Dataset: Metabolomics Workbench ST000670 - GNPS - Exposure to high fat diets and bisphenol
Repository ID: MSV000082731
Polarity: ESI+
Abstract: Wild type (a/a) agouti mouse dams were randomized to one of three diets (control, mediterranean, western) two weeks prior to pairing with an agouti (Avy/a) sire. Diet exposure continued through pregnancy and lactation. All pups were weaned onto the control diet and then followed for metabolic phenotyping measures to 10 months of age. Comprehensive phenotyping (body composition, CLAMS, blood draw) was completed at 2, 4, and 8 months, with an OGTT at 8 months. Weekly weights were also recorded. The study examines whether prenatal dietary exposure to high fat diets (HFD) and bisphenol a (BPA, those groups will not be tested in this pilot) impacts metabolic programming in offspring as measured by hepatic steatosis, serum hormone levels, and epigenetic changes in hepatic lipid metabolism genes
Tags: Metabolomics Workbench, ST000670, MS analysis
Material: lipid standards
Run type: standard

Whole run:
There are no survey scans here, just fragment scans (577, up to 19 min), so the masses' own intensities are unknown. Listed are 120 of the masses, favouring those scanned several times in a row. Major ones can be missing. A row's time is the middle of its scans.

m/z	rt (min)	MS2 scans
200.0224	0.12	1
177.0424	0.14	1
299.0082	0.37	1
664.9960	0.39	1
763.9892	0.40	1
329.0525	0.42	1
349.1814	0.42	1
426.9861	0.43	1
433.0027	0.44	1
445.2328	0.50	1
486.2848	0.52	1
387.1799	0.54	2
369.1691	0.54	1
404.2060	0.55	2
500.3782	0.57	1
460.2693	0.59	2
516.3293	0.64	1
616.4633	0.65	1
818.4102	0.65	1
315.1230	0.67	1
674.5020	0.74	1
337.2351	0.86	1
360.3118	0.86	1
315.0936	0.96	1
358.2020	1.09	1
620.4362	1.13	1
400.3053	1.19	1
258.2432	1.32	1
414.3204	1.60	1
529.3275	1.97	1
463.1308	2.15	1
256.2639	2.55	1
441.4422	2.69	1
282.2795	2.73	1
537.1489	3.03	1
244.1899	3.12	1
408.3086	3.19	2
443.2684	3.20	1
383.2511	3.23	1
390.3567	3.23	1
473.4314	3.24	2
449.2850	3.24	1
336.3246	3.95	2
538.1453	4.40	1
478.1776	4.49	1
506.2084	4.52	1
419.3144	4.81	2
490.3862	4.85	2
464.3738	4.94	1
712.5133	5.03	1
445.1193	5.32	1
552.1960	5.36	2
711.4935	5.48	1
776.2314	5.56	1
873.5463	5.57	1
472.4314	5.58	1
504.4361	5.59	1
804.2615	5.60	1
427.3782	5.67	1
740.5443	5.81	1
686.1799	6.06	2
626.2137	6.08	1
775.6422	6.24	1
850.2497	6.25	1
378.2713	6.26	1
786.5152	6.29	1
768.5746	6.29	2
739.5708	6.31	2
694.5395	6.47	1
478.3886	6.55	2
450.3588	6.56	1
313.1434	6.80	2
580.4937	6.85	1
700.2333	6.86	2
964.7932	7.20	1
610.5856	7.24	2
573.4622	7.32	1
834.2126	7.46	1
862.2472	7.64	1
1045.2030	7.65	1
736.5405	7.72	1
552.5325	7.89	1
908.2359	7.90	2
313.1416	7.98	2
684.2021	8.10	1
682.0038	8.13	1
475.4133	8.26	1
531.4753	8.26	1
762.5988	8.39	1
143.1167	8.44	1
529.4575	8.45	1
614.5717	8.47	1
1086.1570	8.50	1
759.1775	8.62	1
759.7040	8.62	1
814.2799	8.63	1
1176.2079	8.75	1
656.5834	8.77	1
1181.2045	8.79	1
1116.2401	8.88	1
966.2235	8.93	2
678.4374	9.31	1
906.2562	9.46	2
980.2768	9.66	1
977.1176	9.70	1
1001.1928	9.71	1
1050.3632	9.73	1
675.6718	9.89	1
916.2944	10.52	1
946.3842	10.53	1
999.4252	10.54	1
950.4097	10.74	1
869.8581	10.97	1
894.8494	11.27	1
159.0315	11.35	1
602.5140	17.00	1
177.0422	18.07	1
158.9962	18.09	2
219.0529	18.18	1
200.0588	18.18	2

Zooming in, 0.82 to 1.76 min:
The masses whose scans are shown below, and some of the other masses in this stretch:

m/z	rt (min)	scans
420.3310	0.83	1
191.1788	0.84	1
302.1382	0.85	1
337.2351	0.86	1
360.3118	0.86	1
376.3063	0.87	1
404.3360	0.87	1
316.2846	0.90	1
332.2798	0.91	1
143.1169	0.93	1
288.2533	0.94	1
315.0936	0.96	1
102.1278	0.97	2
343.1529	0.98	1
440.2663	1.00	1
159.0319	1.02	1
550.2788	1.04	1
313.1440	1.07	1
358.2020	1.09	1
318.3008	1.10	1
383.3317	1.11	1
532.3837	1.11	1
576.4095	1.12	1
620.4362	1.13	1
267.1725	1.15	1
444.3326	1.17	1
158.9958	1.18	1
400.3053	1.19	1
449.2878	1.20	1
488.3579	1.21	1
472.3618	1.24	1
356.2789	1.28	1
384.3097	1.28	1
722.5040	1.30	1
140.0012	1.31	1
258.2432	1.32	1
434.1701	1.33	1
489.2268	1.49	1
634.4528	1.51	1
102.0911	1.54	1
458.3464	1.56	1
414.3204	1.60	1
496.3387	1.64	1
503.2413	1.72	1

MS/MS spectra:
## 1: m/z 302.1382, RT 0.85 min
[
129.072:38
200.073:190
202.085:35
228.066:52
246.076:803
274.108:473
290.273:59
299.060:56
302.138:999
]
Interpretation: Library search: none. Formula: undetermined. Neutral losses: C2H4 to 274.108, C4H8 to 246.076.

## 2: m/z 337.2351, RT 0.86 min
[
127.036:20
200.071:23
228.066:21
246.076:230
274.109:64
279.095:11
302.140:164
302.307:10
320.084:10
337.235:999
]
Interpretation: Tentative composition C18H34NaO4+. This ion alone may not settle the call.

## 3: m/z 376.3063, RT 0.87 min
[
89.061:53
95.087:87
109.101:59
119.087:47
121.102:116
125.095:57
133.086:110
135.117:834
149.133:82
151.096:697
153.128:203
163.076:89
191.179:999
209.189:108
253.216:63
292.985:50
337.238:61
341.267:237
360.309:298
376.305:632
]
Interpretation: Tentative composition C20H42NO5+.
Annotated peaks: 376.305 C20H42NO5+ precursor; 341.267 C20H37O4+ (H2O + NH3 lost); 191.179 C14H23+; 163.076 C10H11O2+; 153.128 C10H17O+; 151.096 C6H15O4+; 149.133 C11H17+; 135.117 C10H15+; 125.095 C8H13O+; 121.102 C9H13+; 109.101 C8H13+

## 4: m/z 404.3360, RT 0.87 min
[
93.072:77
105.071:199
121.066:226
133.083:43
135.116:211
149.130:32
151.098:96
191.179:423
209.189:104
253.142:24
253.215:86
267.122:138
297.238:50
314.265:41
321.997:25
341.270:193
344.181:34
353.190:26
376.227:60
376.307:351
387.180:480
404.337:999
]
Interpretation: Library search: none. Formula: undetermined. Low-mass fragments fit 135.116 C10H15+, 105.071 C8H9+.

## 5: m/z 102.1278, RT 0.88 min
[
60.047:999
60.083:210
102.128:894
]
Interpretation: Tentative composition C6H16N+.

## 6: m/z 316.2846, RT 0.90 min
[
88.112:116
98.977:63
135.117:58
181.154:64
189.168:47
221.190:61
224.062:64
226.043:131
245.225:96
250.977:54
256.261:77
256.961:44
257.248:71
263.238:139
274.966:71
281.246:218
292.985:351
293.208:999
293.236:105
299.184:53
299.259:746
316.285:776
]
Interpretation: Ion formula C18H38NO3+; adduct and structure open.

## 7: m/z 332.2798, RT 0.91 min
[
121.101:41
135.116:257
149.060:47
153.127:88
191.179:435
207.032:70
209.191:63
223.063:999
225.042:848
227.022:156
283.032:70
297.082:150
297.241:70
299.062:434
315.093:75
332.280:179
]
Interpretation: Tentative composition C18H38NO4+. A better scan would help confirm this. Some main peaks are unassigned, so the spectrum may be mixed.

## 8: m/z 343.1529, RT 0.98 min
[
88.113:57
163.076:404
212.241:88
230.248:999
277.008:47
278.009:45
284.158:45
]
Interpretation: Ion formula C20H23O5+; adduct and structure open. A better scan would help confirm this. Some main peaks are unassigned, so the spectrum may be mixed.

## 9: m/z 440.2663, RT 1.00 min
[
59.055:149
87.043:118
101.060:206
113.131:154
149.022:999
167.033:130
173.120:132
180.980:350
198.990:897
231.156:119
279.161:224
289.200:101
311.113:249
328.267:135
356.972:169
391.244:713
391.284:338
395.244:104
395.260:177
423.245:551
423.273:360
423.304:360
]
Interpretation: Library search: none. Formula: undetermined. Neutral losses: CH3NO to 395.244. Low-mass fragments fit 101.060 C5H9O2+, 87.043 C4H7O2+.

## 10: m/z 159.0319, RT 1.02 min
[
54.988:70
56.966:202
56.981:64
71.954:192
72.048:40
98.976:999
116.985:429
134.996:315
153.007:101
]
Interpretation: Reads as inorganic or metal-containing ion.

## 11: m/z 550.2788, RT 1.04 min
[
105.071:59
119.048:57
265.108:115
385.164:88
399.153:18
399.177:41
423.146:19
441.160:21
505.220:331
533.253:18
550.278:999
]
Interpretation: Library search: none. Tentative formulas, best first: C32H40NO7+, score 0.56; C25H45NO10P+, score 0.32. If C32H40NO7+: assigned product ions: 533.253 C32H37O7+, 505.220 C30H33O7+, 423.146 C24H23O7+, 385.164 C22H25O6+, 265.108 C14H17O5+, 119.048 C8H7O+, 105.071 C8H9+. Neutral losses: C2H7N to 505.220.

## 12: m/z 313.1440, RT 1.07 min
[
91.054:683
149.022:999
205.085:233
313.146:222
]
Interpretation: Ion formula C19H21O4+; adduct and structure open. A better scan would help confirm this.

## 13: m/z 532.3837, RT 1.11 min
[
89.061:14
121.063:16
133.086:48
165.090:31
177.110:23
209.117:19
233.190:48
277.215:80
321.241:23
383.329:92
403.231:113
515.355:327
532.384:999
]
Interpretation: [M+NH4]+ of C28H50O8, probably CC(C)(C)CC(C)(C)c1ccc(OCCOCCOCCOCCOCCOCCOCCO)cc1.
Ranked candidates for C28H50O8 [M+NH4]+: CC(C)(C)CC(C)(C)c1ccc(OCCOCCOCCOCCOCCOCCOCCO)cc1 0.72; CCCCCC(C)(C)c1ccc(OCCOCCOCCOCCOCCOCCOCCO)cc1 0.03; not listed 0.25
Annotated peaks: 532.384 C28H54NO8+ precursor; 515.355 C28H51O8+ (NH3 lost); 403.231 C20H35O8+ (C8H19N lost); 383.329 C27H43O+; 277.215 C18H29O2+; 233.190 C16H25O+; 209.117 C12H17O3+

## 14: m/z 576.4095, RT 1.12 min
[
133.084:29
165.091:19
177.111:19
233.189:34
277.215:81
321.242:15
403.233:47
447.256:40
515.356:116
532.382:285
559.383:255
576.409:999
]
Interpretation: Tentative composition C30H58NO9+. The call may need more than this one scan.
Annotated peaks: 576.409 C30H58NO9+ precursor; 559.383 C30H55O9+ (NH3 lost); 532.382 C28H54NO8+ (C2H4O lost); 515.356 C28H51O8+ (C2H7NO lost); 447.256 C22H39O9+ (C8H19N lost); 403.233 C20H35O8+ (C10H23NO lost); 277.215 C18H29O2+; 233.189 C16H25O+; 165.091 C10H13O2+

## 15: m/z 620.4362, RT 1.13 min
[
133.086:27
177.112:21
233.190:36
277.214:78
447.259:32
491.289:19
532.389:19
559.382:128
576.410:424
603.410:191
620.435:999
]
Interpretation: Tentative composition C32H62NO10+.
Annotated peaks: 620.435 C32H62NO10+ precursor; 603.410 C32H59O10+ (NH3 lost); 576.410 C30H58NO9+ (C2H4O lost); 559.382 C30H55O9+ (C2H7NO lost); 447.259 C22H39O9+ (C10H23NO lost); 233.190 C16H25O+; 177.112 C8H17O4+; 133.086 C6H13O3+

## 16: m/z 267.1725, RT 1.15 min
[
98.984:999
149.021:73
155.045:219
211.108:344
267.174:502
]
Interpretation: Tentatively Tributyl phosphate, CCCCOP(=O)(OCCCC)OCCCC (C12H27O4P, [M+H]+). Class: Organic phosphoric acids and derivatives. A better scan would help confirm this.
Ranked candidates for C12H27O4P [M+H]+: Tributyl phosphate, CCCCOP(=O)(OCCCC)OCCCC 0.68; Triisobutyl phosphate, CC(C)COP(=O)(OCC(C)C)OCC(C)C 0.04; not listed 0.28
Annotated peaks: 267.174 C12H28O4P+ precursor; 98.984 H4O4P+ (C12H24 lost)

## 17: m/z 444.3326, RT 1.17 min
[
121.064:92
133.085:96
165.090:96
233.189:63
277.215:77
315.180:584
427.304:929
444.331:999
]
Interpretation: [M+NH4]+ of C24H42O6, probably CC(C)(C)CC(C)(C)c1ccc(OCCOCCOCCOCCOCCO)cc1.
Ranked candidates for C24H42O6 [M+NH4]+: CC(C)(C)CC(C)(C)c1ccc(OCCOCCOCCOCCOCCO)cc1 0.77; not listed 0.23
Annotated peaks: 444.331 C24H46NO6+ precursor; 427.304 C24H43O6+ (NH3 lost); 315.180 C16H27O6+ (C8H19N lost); 233.189 C16H25O+; 165.090 C10H13O2+

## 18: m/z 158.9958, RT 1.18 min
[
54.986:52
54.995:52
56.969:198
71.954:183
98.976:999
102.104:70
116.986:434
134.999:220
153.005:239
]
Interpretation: Reads as inorganic or metal-containing ion.

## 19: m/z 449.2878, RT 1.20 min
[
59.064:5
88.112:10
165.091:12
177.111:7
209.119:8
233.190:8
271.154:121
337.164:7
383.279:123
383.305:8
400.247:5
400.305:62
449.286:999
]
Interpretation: Comes out with scan 17, and together they fit one molecule, C24H42O6, as [M+NH4]+ there and [M+Na]+ here. [M+Na]+ of C24H42O6, probably CC(C)(C)CC(C)(C)c1ccc(OCCOCCOCCOCCOCCO)cc1. This ion alone may not settle the call.
Annotated peaks: 449.286 C24H42NaO6+ precursor; 271.154 C14H23O5+ (C10H19NaO lost); 233.190 C16H25O+; 165.091 C10H13O2+

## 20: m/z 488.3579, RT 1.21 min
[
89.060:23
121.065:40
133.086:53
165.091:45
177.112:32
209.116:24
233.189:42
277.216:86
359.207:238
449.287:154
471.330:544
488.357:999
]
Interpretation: [M+NH4]+ of C26H46O7, probably CC(C)(C)CC(C)(C)c1ccc(OCCOCCOCCOCCOCCOCCO)cc1.
Ranked candidates for C26H46O7 [M+NH4]+: CC(C)(C)CC(C)(C)c1ccc(OCCOCCOCCOCCOCCOCCO)cc1 0.78; not listed 0.22
Annotated peaks: 488.357 C26H50NO7+ precursor; 471.330 C26H47O7+ (NH3 lost); 359.207 C18H31O7+ (C8H19N lost); 233.189 C16H25O+; 165.091 C10H13O2+; 121.065 C8H9O+

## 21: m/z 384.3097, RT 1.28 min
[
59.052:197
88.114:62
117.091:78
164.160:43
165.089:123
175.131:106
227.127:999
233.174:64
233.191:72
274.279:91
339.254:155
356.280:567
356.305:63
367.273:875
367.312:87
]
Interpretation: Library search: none. Tentative formulas, best first: C22H42NO4+, score 0.72. The first would be C22H41NO4 as [M+H]+. If C22H42NO4+: assigned ions: 356.280 C20H38NO4+, 339.254 C20H35O4+, 233.174 C12H25O4+, 227.127 C12H19O4+, 117.091 C6H13O2+. Neutral losses: C2H4 to 356.280.

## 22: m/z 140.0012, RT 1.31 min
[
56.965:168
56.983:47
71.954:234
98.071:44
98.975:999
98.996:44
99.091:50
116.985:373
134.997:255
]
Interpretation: Reads as inorganic or metal-containing ion.

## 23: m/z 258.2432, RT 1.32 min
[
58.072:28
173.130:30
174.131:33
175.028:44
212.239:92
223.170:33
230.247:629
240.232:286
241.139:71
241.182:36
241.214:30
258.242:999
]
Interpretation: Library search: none. Tentative formulas, best first: C15H32NO2+, score 0.76. The first would be C15H31NO2 as [M+H]+. If C15H32NO2+: peaks explained: 240.232 C15H30NO+, 230.247 C14H32NO+. Neutral losses: H2O to 240.232.

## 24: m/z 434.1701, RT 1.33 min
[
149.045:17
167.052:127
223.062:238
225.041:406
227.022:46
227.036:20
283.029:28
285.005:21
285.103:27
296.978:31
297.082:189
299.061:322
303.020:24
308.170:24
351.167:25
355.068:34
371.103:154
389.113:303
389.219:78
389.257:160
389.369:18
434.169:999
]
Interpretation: Reads as siloxane background ion.

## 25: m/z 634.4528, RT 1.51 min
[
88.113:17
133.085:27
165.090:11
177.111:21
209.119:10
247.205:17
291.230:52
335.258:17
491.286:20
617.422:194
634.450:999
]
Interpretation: Tentatively Nonoxynol-9, CCCCCCCCCc1ccc(OCCOCCOCCOCCOCCOCCOCCOCCOCCO)cc1 (C33H60O10, [M+NH4]+).
Ranked candidates for C33H60O10 [M+NH4]+: Nonoxynol-9, CCCCCCCCCc1ccc(OCCOCCOCCOCCOCCOCCOCCOCCOCCO)cc1 0.65; CCC(C)CCC(CC)c1ccc(OCCOCCOCCOCCOCCOCCOCCOCCOCCO)cc1 0.07; CCC(C)CC(C)(CC)c1ccc(OCCOCCOCCOCCOCCOCCOCCOCCOCCO)cc1 0.06; CCCCCCC(C)(C)c1ccc(OCCOCCOCCOCCOCCOCCOCCOCCOCCO)cc1 0.04; not listed 0.18
Annotated peaks: 634.450 C33H64NO10+ precursor; 617.422 C33H61O10+ (NH3 lost); 491.286 C24H43O10+ (C9H21N lost); 335.258 C21H35O3+; 291.230 C19H31O2+; 247.205 C17H27O+; 177.111 C8H17O4+; 133.085 C6H13O3+

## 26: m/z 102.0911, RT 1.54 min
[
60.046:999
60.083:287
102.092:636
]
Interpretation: Tentative composition C5H12NO+.

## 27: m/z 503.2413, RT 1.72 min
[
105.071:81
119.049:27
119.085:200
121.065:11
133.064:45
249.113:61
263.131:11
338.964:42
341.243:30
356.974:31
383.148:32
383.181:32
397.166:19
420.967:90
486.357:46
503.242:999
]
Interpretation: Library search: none. Formula: undetermined. Low-mass fragments fit 121.065 C8H9O+, 119.085 C9H11+.

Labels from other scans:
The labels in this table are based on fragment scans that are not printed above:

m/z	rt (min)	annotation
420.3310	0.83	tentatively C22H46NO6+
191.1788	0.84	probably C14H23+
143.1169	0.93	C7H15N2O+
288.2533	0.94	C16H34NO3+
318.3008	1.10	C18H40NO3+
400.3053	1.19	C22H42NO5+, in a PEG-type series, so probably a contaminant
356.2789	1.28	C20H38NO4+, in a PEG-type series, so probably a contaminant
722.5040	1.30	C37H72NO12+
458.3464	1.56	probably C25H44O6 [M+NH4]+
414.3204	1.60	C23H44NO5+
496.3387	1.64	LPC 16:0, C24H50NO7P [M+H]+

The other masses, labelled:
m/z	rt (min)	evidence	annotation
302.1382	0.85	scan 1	not assigned
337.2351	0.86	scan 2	tentatively C18H34NaO4+
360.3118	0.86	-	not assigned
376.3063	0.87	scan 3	tentatively C20H42NO5+
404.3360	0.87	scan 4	not assigned
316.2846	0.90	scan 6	probably C18H38NO3+
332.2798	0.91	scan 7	tentatively C18H38NO4+ (the spectrum may be mixed)
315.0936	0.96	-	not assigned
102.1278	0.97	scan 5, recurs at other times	tentatively C6H16N+ (perhaps background, or a peak's tail)
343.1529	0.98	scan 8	probably C20H23O5+ (the spectrum may be mixed)
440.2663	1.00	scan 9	not assigned
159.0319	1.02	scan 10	probably an inorganic or metal-containing ion
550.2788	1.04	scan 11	not assigned
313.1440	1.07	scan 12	probably C19H21O4+
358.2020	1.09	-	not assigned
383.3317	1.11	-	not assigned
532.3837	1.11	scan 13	likely CC(C)(C)CC(C)(C)c1ccc(OCCOCCOCCOCCOCCOCCOCCO)cc1, C28H50O8 [M+NH4]+, usually a lab contaminant
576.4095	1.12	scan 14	tentatively C30H58NO9+, in a PEG-type series, so probably a contaminant
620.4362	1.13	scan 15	tentatively C32H62NO10+, in a PEG-type series, so probably a contaminant
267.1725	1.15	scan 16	tentatively Tributyl phosphate, C12H27O4P [M+H]+, usually a lab contaminant
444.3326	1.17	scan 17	likely CC(C)(C)CC(C)(C)c1ccc(OCCOCCOCCOCCOCCO)cc1, C24H42O6 [M+NH4]+, usually a lab contaminant
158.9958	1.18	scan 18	probably an inorganic or metal-containing ion
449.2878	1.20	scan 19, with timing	probably [M+Na]+ of the molecule that gives 444.3326 (likely CC(C)(C)CC(C)(C)c1ccc(OCCOCCOCCOCCOCCO)cc1), usually a lab contaminant
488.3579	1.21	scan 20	likely CC(C)(C)CC(C)(C)c1ccc(OCCOCCOCCOCCOCCOCCO)cc1, C26H46O7 [M+NH4]+, usually a lab contaminant
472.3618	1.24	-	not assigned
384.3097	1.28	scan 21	not assigned
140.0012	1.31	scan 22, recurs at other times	probably an inorganic or metal-containing ion (perhaps background, or a peak's tail)
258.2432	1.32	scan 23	not assigned
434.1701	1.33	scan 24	probably a siloxane background ion
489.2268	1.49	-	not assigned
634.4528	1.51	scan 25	tentatively Nonoxynol-9, C33H60O10 [M+NH4]+, usually a lab contaminant
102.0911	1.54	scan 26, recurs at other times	tentatively C5H12NO+ (perhaps background, or a peak's tail)
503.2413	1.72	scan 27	not assigned

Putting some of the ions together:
- At 1.17 min, 2 masses probably come from one molecule, likely CC(C)(C)CC(C)(C)c1ccc(OCCOCCOCCOCCOCCO)cc1 (C24H42O6), usually a lab contaminant: 444.3326 [M+NH4]+ and 449.2878 [M+Na]+.